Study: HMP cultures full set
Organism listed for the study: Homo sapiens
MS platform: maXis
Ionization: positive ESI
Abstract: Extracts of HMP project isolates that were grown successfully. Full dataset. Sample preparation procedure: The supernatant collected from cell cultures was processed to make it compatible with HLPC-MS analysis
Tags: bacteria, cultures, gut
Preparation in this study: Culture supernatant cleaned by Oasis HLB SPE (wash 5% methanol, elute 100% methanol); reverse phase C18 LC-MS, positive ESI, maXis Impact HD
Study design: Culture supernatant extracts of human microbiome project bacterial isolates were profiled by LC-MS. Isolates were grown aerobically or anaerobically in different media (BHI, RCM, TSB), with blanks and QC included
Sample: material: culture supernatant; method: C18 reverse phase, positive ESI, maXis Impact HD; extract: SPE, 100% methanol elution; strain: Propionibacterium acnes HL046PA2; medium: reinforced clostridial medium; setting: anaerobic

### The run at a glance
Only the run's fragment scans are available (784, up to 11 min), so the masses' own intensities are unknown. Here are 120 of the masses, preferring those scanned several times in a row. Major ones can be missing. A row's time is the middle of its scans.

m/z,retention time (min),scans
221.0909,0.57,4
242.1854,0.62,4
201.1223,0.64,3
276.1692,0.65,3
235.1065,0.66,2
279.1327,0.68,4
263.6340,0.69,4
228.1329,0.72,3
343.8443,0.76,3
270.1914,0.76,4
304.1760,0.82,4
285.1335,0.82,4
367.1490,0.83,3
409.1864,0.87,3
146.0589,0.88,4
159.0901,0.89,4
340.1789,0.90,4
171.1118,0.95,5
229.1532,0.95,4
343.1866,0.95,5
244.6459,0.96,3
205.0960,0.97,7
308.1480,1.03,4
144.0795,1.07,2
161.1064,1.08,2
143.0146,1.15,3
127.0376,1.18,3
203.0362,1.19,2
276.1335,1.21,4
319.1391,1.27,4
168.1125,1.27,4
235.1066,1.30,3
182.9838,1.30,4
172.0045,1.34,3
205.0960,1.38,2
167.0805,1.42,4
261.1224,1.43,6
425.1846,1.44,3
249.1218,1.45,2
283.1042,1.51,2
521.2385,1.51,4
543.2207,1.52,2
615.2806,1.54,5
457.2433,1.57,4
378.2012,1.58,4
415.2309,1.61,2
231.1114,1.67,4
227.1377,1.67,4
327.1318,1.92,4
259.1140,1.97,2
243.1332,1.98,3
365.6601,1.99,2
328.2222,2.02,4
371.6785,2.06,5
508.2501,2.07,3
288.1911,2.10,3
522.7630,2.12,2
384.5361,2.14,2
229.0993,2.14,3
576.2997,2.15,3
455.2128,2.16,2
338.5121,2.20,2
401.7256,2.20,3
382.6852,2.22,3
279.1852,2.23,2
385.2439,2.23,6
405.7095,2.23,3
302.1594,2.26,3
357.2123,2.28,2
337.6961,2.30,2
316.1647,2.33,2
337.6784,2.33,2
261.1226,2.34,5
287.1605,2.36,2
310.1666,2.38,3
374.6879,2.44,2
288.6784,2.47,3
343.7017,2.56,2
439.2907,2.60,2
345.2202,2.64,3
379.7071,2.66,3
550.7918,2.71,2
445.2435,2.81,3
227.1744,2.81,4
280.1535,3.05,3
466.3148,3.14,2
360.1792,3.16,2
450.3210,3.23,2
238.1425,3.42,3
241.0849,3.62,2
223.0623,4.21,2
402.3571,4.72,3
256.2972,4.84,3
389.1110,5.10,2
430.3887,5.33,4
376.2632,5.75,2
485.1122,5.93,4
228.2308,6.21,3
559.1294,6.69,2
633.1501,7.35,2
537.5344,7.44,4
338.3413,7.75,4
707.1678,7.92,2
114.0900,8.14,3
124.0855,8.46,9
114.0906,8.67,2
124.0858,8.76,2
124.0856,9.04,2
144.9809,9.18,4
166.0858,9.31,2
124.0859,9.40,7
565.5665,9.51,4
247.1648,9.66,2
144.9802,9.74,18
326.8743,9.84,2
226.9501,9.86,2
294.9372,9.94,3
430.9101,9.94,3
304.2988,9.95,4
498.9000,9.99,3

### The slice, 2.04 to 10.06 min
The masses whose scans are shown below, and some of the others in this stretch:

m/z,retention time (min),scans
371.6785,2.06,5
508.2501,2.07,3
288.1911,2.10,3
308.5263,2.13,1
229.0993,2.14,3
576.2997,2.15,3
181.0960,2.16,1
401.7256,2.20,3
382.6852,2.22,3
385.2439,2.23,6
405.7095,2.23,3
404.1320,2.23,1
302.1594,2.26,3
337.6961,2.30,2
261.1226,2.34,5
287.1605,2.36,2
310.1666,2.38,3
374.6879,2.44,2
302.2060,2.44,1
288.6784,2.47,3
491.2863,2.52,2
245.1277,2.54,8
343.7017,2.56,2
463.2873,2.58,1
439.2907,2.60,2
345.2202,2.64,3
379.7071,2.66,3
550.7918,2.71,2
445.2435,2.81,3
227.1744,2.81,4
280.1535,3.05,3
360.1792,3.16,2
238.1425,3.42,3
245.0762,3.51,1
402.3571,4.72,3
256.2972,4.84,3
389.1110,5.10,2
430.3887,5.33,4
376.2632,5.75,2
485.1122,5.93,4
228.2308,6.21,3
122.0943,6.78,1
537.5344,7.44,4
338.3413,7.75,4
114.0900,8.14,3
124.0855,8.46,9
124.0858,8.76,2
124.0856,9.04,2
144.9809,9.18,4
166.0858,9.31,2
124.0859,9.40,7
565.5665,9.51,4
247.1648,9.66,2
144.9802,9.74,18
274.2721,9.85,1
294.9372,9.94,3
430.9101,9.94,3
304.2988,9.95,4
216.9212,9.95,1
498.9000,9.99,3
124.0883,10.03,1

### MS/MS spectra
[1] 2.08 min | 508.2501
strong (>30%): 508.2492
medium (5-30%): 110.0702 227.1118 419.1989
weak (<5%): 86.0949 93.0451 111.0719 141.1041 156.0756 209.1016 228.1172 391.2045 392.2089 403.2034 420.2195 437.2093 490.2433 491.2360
C22H34N7O7+; most likely C22H33N7O7 as [M+H]+. No structure assigned. (p = 0.90).
Peak formulas, by exact mass: m/z 93.0451 C5H5N2+; m/z 110.0702 C5H8N3+; m/z 156.0756 C6H10N3O2+; m/z 391.2045 C15H29N5O7+•; m/z 420.2195 C15H30N7O7+ (C7H4 lost); m/z 490.2433 C22H32N7O6+ (H2O lost); m/z 508.2492 C22H34N7O7+ precursor
Chance of each structure for C22H33N7O7 [M+H]+: CCC(C)C(NC(=O)CNC(=O)C1CCC(=O)N1)C(=O)NC(Cc1cnc[nH]1)C(=O)NC(C)C(=O)O (in silico) (21%); something else (79%)

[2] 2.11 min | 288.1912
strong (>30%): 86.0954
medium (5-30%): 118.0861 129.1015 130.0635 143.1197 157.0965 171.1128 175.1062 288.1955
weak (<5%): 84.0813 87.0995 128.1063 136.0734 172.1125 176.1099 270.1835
C13H26N3O4+; most likely C13H25N3O4 as [M+H]+. No structure assigned. (p = 0.97).
Peak formulas, by exact mass: m/z 86.0954 C5H12N+; m/z 118.0861 C5H12NO2+; m/z 129.1015 C6H13N2O+; m/z 130.0635 C9H8N+; m/z 157.0965 C7H13N2O2+; m/z 171.1128 C8H15N2O2+; m/z 175.1062 C7H15N2O3+
Chance of each structure for C13H25N3O4 [M+H]+: Gly-Val-Leu, CC(C)CC(NC(=O)C(NC(=O)CN)C(C)C)C(=O)O (10%); Gly-Leu-Val, CC(C)CC(NC(=O)CN)C(=O)NC(C(=O)O)C(C)C (8%); Leu-Gly-Val, CC(C)CC(N)C(=O)NCC(=O)NC(C(=O)O)C(C)C (7%); Gly-Ile-Val, CCC(C)C(NC(=O)CN)C(=O)NC(C(=O)O)C(C)C (6%); Gly-Val-Ile, CCC(C)C(NC(=O)C(NC(=O)CN)C(C)C)C(=O)O (5%); something else (64%)

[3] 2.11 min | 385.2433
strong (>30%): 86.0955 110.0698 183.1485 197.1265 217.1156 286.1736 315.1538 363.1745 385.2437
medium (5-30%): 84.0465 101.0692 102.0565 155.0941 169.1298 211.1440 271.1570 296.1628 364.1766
C18H33N4O5+; most likely C18H32N4O5 as [M+H]+. No structure assigned. (p = 0.91).
Peak formulas, by exact mass: m/z 86.0955 C5H12N+; m/z 110.0698 C5H8N3+; m/z 183.1485 C10H19N2O+; m/z 197.1265 C10H17N2O2+; m/z 211.1440 C11H19N2O2+; m/z 271.1570 C17H21NO2+•; m/z 286.1736 C13H24N3O4+ (C5H9NO lost); m/z 385.2437 C18H33N4O5+ precursor
Chance of each structure for C18H32N4O5 [M+H]+: CC(C)CC(NC(=O)C1CCCN1C(=O)C(N)C(C)C)C(=O)NCC(=O)O (in silico) (15%); CCC(C)C(NC(=O)C1CCCN1C(=O)C(N)C(C)C)C(=O)NCC(=O)O (in silico) (4%); something else (81%)

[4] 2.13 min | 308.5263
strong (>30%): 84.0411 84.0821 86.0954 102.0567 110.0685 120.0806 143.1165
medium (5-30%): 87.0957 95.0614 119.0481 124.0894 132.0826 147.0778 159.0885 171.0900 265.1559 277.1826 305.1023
Small ions: 86.0954 C5H12N+. Often a marker: 86.0954 (leucine or isoleucine immonium); isomers are possible.

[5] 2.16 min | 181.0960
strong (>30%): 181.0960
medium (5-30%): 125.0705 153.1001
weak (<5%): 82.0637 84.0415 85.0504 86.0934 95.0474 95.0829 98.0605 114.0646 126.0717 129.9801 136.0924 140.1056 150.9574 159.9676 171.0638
The ion is C9H13N2O2+. This scan alone may not settle the call. (p = 0.96).
Peak formulas, by exact mass: m/z 82.0637 C5H8N+ (C4H5NO2 lost); m/z 98.0605 C5H8NO+ (C4H5NO lost); m/z 125.0705 C6H9N2O+ (C3H4O lost); m/z 181.0960 C9H13N2O2+ precursor

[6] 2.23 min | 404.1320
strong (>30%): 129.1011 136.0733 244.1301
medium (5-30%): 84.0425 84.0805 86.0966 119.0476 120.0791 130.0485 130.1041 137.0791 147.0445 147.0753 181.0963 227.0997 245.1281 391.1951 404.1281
C14H23N5O7P+; most likely C14H22N5O7P as [M+H]+. No structure assigned. This scan alone may not settle the call. (p = 0.89).
Peak formulas, by exact mass: m/z 84.0805 C5H10N+; m/z 86.0966 C5H12N+; m/z 129.1011 C6H13N2O+; m/z 147.0445 C9H7O2+; m/z 147.0753 C5H11N2O3+; m/z 181.0963 C9H13N2O2+; m/z 404.1281 C14H23N5O7P+ precursor

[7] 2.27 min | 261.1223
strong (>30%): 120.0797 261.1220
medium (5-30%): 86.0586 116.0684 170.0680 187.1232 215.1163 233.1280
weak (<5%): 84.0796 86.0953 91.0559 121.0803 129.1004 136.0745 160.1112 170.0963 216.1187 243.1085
The ion is C14H17N2O3+. (p = 1.00).
Peak formulas, by exact mass: m/z 84.0796 C5H10N+; m/z 86.0586 C4H8NO+; m/z 86.0953 C5H12N+; m/z 120.0797 C8H10N+; m/z 160.1112 C11H14N+; m/z 170.0963 C12H12N+ (C2H5NO3 lost); m/z 187.1232 C12H15N2+ (C2H2O3 lost); m/z 215.1163 C13H15N2O+ (CH2O2 lost); m/z 233.1280 C13H17N2O2+ (CO lost); m/z 261.1220 C14H17N2O3+ precursor

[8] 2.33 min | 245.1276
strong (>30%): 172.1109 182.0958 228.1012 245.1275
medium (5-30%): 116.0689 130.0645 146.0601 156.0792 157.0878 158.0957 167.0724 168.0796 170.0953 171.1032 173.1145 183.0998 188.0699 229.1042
The ion is C14H17N2O2+. (p = 1.00).
Peak formulas, by exact mass: m/z 130.0645 C9H8N+; m/z 146.0601 C9H8NO+ (C5H9NO lost); m/z 156.0792 C11H10N+ (C3H7NO2 lost); m/z 157.0878 C11H11N+•; m/z 158.0957 C11H12N+ (C3H5NO2 lost); m/z 167.0724 C12H9N+•; m/z 168.0796 C12H10N+ (C2H7NO2 lost); m/z 170.0953 C12H12N+ (C2H5NO2 lost); m/z 171.1032 C12H13N+•; m/z 172.1109 C12H14N+ (C2H3NO2 lost); m/z 182.0958 C13H12N+ (CH5NO2 lost); m/z 188.0699 C11H10NO2+ (C3H7N lost); m/z 228.1012 C14H14NO2+ (NH3 lost); m/z 245.1275 C14H17N2O2+ precursor

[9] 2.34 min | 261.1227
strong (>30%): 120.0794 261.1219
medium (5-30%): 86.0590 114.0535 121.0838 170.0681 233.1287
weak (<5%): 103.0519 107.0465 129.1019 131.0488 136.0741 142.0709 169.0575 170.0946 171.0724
Tentative: cyclo(Phe-4-Hyp) (C14H16N2O3, [M+H]+), O=C1NC(Cc2ccccc2)C(=O)N2CC(O)CC12, or a close isomer.
Peak formulas, by exact mass: m/z 114.0535 C5H8NO2+; m/z 120.0794 C8H10N+; m/z 131.0488 C9H7O+; m/z 170.0681 C7H10N2O3+•; m/z 233.1287 C13H17N2O2+ (CO lost); m/z 261.1219 C14H17N2O3+ precursor

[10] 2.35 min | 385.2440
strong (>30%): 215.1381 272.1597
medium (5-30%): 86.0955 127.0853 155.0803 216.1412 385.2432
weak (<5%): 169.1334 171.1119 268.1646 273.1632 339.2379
C18H33N4O5+; most likely C18H32N4O5 as [M+H]+. No structure assigned. (p = 0.99). Likely class: Polypeptides.
Peak formulas, by exact mass: m/z 86.0955 C5H12N+; m/z 127.0853 C6H11N2O+; m/z 155.0803 C7H11N2O2+; m/z 215.1381 C10H19N2O3+; m/z 272.1597 C12H22N3O4+; m/z 385.2432 C18H33N4O5+ precursor
Chance of each structure for C18H32N4O5 [M+H]+: CCC(C)C(N)C(=O)NCC(=O)N1CCCC1C(=O)NC(C(=O)O)C(C)C (in silico) (11%); CC(C)CC(N)C(=O)NCC(=O)N1CCCC1C(=O)NC(C(=O)O)C(C)C (in silico) (11%); something else (78%)

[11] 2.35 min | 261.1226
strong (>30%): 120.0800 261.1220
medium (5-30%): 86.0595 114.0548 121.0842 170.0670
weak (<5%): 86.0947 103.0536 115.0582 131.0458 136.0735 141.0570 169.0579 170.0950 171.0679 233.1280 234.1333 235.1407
Level 3: C14H16N2O3 | [M+H]+ | cyclo(Phe-4-Hyp) or isomer | O=C1NC(Cc2ccccc2)C(=O)N2CC(O)CC12.
Peak formulas, by exact mass: m/z 103.0536 C8H7+; m/z 114.0548 C5H8NO2+; m/z 120.0800 C8H10N+; m/z 131.0458 C4H7N2O3+; m/z 170.0670 C7H10N2O3+•; m/z 233.1280 C13H17N2O2+ (CO lost); m/z 261.1220 C14H17N2O3+ precursor

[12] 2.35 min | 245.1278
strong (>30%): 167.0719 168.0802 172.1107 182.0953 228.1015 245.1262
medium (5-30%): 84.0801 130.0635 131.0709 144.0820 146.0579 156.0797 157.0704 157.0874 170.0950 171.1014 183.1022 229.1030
The ion is C14H17N2O2+. (p = 1.00).
Peak formulas, by exact mass: m/z 84.0801 C5H10N+; m/z 130.0635 C9H8N+; m/z 156.0797 C11H10N+ (C3H7NO2 lost); m/z 157.0874 C11H11N+•; m/z 167.0719 C12H9N+•; m/z 168.0802 C12H10N+ (C2H7NO2 lost); m/z 170.0950 C12H12N+ (C2H5NO2 lost); m/z 172.1107 C12H14N+ (C2H3NO2 lost); m/z 182.0953 C13H12N+ (CH5NO2 lost); m/z 228.1015 C14H14NO2+ (NH3 lost); m/z 245.1262 C14H17N2O2+ precursor

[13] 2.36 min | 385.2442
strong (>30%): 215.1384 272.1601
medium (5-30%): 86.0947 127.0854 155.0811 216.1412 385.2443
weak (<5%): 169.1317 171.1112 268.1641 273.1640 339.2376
C18H33N4O5+; most likely C18H32N4O5 as [M+H]+. No structure assigned. (p = 0.99).
Peak formulas, by exact mass: m/z 127.0854 C6H11N2O+; m/z 155.0811 C7H11N2O2+; m/z 215.1384 C10H19N2O3+; m/z 272.1601 C12H22N3O4+; m/z 385.2443 C18H33N4O5+ precursor
Chance of each structure for C18H32N4O5 [M+H]+: CCC(C)C(N)C(=O)NCC(=O)N1CCCC1C(=O)NC(C(=O)O)C(C)C (in silico) (11%); CC(C)CC(N)C(=O)NCC(=O)N1CCCC1C(=O)NC(C(=O)O)C(C)C (in silico) (11%); something else (78%)

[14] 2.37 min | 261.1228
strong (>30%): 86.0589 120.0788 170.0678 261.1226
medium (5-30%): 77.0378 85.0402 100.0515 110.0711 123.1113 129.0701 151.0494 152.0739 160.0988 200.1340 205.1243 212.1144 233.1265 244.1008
C14H17N2O3+; most likely C14H16N2O3 as [M+H]+. No structure assigned. (p = 0.97).
Peak formulas, by exact mass: m/z 77.0378 C6H5+; m/z 85.0402 C3H5N2O+; m/z 86.0589 C4H8NO+; m/z 129.0701 C10H9+; m/z 151.0494 C7H7N2O2+; m/z 160.0988 C10H12N2+•; m/z 170.0678 C7H10N2O3+•; m/z 233.1265 C13H17N2O2+ (CO lost); m/z 261.1226 C14H17N2O3+ precursor

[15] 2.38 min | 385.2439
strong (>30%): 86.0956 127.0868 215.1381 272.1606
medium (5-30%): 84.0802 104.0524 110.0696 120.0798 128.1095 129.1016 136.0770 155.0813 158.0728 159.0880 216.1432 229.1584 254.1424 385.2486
C18H33N4O5+; most likely C18H32N4O5 as [M+H]+. No structure assigned. (p = 0.91).
Peak formulas, by exact mass: m/z 84.0802 C5H10N+; m/z 86.0956 C5H12N+; m/z 120.0798 C8H10N+; m/z 127.0868 C6H11N2O+; m/z 129.1016 C6H13N2O+; m/z 155.0813 C7H11N2O2+; m/z 158.0728 C11H10O+•; m/z 159.0880 C5H11N4O2+; m/z 215.1381 C10H19N2O3+; m/z 229.1584 C16H21O+; m/z 272.1606 C12H22N3O4+
Chance of each structure for C18H32N4O5 [M+H]+: CC(C)CC(N)C(=O)NCC(=O)N1CCCC1C(=O)NC(C(=O)O)C(C)C (in silico) (9%); CCC(C)C(N)C(=O)NCC(=O)N1CCCC1C(=O)NC(C(=O)O)C(C)C (in silico) (6%); something else (85%)

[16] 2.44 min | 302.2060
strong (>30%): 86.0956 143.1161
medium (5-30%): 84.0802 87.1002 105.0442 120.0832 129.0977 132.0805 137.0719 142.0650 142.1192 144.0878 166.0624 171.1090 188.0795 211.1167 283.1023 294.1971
The ion is C14H28N3O4+. This scan alone may not settle the call. Some main peaks are unassigned, so the spectrum may be mixed.

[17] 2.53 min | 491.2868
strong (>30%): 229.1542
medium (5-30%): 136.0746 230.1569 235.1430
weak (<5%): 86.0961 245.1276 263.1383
The ion is C25H39N4O6+. (p = 0.99).
Peak formulas, by exact mass: m/z 136.0746 C8H10NO+; m/z 229.1542 C11H21N2O3+; m/z 235.1430 C13H19N2O2+; m/z 263.1383 C14H19N2O3+

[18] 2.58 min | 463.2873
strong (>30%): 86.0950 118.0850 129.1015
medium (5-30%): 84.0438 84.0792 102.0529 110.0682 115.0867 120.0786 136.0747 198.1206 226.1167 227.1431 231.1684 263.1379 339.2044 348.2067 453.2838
Small ions: 118.0850 C5H12NO2+, 115.0867 C5H11N2O+, 86.0950 C5H12N+, 84.0438 C4H6NO+. Often a marker: 86.0950 (leucine or isoleucine immonium); isomers are possible.

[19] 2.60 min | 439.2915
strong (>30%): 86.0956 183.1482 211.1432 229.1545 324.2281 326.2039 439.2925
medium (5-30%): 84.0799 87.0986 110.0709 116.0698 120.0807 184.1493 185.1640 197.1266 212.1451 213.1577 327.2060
C22H39N4O5+; most likely C22H38N4O5 as [M+H]+. No structure assigned. (p = 0.95).
Peak formulas, by exact mass: m/z 84.0799 C5H10N+; m/z 86.0956 C5H12N+; m/z 110.0709 C5H8N3+; m/z 116.0698 C5H10NO2+; m/z 120.0807 C8H10N+; m/z 183.1482 C10H19N2O+; m/z 185.1640 C10H21N2O+; m/z 197.1266 C10H17N2O2+; m/z 211.1432 C11H19N2O2+; m/z 213.1577 C11H21N2O2+; m/z 229.1545 C11H21N2O3+; m/z 324.2281 C17H30N3O3+; m/z 439.2925 C22H39N4O5+ precursor
Chance of each structure for C22H38N4O5 [M+H]+: CC(C)CC(N)C(=O)N1CCCC1C(=O)NC(CC(C)C)C(=O)N1CCCC1C(=O)O (in silico) (7%); CCC(C)C(N)C(=O)N1CCCC1C(=O)NC(CC(C)C)C(=O)N1CCCC1C(=O)O (in silico) (4%); CCC(C)C(NC(=O)C1CCCN1C(=O)C(N)CC(C)C)C(=O)N1CCCC1C(=O)O (in silico) (3%); something else (86%)

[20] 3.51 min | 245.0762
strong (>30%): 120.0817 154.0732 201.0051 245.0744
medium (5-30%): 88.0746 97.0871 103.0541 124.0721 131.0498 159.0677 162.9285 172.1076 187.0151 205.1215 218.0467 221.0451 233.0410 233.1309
Small ions: 120.0817 C8H10N+, 103.0541 C8H7+, 88.0746 C4H10NO+. Often a marker: 120.0817 (phenylalanine immonium); isomers are possible.

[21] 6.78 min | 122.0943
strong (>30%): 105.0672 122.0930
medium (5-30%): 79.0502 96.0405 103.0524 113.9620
Candidate ion formulas, none certain: C6H13NNa+ 0.08. Mass differences fit NH3 to 105.0672.

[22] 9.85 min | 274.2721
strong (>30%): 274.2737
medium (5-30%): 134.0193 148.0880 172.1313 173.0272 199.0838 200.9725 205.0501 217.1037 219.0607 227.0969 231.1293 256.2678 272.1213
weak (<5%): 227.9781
Best ion formula, uncertain: C16H36NO2+. This scan alone may not settle the call.

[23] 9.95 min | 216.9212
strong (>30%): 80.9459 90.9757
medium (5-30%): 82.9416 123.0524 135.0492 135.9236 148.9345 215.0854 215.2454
Probably not a sample metabolite as such: salt cluster ion, C2O2ClF3Na3+. (p = 0.97)

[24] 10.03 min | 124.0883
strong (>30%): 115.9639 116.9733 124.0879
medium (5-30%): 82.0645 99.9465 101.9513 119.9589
Reads as inorganic or metal-containing ion. (p = 0.80)

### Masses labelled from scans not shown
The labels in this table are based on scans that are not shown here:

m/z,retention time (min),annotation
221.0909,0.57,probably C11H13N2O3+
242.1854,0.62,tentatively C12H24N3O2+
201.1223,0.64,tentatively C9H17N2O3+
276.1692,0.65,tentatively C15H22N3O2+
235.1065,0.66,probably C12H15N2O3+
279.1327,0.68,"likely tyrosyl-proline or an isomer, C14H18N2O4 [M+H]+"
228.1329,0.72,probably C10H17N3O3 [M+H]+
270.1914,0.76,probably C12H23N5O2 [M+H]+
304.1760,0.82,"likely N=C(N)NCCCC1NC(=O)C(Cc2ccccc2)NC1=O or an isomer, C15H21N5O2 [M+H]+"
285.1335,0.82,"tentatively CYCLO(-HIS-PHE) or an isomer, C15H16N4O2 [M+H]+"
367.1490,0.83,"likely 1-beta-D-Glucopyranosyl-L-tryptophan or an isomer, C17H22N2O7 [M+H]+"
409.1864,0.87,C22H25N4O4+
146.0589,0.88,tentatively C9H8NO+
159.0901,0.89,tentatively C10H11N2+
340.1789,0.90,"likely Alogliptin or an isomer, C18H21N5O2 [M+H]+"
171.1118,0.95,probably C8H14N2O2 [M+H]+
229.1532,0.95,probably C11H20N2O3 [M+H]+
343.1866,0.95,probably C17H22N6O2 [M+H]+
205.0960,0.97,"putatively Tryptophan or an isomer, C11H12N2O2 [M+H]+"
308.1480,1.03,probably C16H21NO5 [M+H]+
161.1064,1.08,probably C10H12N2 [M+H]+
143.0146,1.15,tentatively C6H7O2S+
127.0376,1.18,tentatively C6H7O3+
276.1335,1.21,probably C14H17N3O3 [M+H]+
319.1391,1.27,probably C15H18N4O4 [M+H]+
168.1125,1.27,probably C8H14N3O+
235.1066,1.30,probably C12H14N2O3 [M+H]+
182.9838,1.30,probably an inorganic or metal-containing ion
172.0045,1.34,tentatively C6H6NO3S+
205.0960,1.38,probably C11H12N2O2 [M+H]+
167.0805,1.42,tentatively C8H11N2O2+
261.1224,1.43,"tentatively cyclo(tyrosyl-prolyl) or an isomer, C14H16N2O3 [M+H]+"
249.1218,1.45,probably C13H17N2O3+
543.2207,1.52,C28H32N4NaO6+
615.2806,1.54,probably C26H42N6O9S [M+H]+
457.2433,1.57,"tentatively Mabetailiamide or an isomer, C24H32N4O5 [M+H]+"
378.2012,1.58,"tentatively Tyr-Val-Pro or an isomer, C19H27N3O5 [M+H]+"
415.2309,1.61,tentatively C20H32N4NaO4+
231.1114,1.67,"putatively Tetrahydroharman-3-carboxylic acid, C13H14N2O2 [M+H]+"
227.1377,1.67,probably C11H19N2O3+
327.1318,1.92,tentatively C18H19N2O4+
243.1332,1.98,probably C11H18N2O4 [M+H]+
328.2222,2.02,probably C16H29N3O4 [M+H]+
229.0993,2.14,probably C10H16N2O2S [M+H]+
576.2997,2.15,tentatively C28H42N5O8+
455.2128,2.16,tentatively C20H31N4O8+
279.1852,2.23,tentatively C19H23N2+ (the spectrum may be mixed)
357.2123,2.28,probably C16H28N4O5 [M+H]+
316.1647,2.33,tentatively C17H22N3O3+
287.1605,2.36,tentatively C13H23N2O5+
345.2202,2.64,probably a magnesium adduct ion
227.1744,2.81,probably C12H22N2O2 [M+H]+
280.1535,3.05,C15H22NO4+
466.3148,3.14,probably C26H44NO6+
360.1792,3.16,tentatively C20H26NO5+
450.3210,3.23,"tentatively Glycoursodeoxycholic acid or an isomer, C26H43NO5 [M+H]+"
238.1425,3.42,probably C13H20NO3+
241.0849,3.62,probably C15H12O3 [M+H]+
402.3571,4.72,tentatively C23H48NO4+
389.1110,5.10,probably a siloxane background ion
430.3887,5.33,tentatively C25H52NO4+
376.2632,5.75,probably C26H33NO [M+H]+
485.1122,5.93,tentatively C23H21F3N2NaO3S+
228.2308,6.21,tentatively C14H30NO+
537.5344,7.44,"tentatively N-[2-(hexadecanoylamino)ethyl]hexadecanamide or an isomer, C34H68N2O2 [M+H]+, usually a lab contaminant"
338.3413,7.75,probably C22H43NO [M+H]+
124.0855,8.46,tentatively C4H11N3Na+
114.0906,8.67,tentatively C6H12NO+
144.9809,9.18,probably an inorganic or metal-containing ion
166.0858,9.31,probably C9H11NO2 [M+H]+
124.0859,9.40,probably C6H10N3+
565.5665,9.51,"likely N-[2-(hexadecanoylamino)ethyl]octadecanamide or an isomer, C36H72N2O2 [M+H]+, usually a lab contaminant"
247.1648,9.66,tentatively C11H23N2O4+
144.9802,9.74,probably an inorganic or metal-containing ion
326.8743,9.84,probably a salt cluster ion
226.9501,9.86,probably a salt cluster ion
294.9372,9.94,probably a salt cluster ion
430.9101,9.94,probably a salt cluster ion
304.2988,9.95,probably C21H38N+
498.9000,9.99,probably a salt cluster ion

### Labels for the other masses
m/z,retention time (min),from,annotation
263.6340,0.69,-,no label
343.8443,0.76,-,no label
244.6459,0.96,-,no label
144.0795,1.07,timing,probably [M+H-NH3]+ of the molecule that gives 161.1064 (C10H12N2)
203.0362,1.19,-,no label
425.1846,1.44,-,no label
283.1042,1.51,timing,probably [M+Na]+ of the molecule that gives 261.1224 (tentatively cyclo(tyrosyl-prolyl) or an isomer)
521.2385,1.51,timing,probably [2M+H]+ of the molecule that gives 261.1224 (tentatively cyclo(tyrosyl-prolyl) or an isomer)
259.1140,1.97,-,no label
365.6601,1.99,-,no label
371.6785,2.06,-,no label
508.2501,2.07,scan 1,probably C22H33N7O7 [M+H]+
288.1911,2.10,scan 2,probably C13H25N3O4 [M+H]+
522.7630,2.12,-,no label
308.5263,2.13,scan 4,no label
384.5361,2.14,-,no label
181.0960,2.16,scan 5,probably C9H13N2O2+
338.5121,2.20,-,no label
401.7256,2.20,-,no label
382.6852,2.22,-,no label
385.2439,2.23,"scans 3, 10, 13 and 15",probably C18H32N4O5 [M+H]+
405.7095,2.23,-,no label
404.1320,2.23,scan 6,probably C14H22N5O7P [M+H]+
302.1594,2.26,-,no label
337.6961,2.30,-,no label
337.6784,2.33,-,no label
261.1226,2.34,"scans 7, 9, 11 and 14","tentatively cyclo(Phe-4-Hyp) or an isomer, C14H16N2O3 [M+H]+"
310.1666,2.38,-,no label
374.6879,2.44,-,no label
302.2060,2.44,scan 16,probably C14H28N3O4+ (the spectrum may be mixed)
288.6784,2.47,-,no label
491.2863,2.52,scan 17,C25H39N4O6+
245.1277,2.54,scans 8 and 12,C14H17N2O2+
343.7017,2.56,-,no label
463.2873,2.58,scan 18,no label
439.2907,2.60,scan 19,probably C22H38N4O5 [M+H]+
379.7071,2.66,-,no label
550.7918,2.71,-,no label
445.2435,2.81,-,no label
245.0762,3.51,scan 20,no label
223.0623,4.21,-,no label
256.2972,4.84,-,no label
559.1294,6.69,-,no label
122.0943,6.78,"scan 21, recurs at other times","no label (perhaps background, or a peak's tail)"
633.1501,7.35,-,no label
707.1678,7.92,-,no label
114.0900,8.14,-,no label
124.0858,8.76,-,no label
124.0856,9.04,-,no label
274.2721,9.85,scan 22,tentatively C16H36NO2+
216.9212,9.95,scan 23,probably a salt cluster ion
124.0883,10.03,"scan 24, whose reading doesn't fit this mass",no label

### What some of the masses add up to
- At 1.08 min, 2 masses probably come from one molecule, C10H12N2: 161.1064 [M+H]+ and 144.0795 [M+H-NH3]+.
- At 1.43 min, 3 masses probably come from one molecule, tentatively cyclo(tyrosyl-prolyl) or an isomer (C14H16N2O3): 261.1224 [M+H]+, 283.1042 [M+Na]+ and 521.2385 [2M+H]+.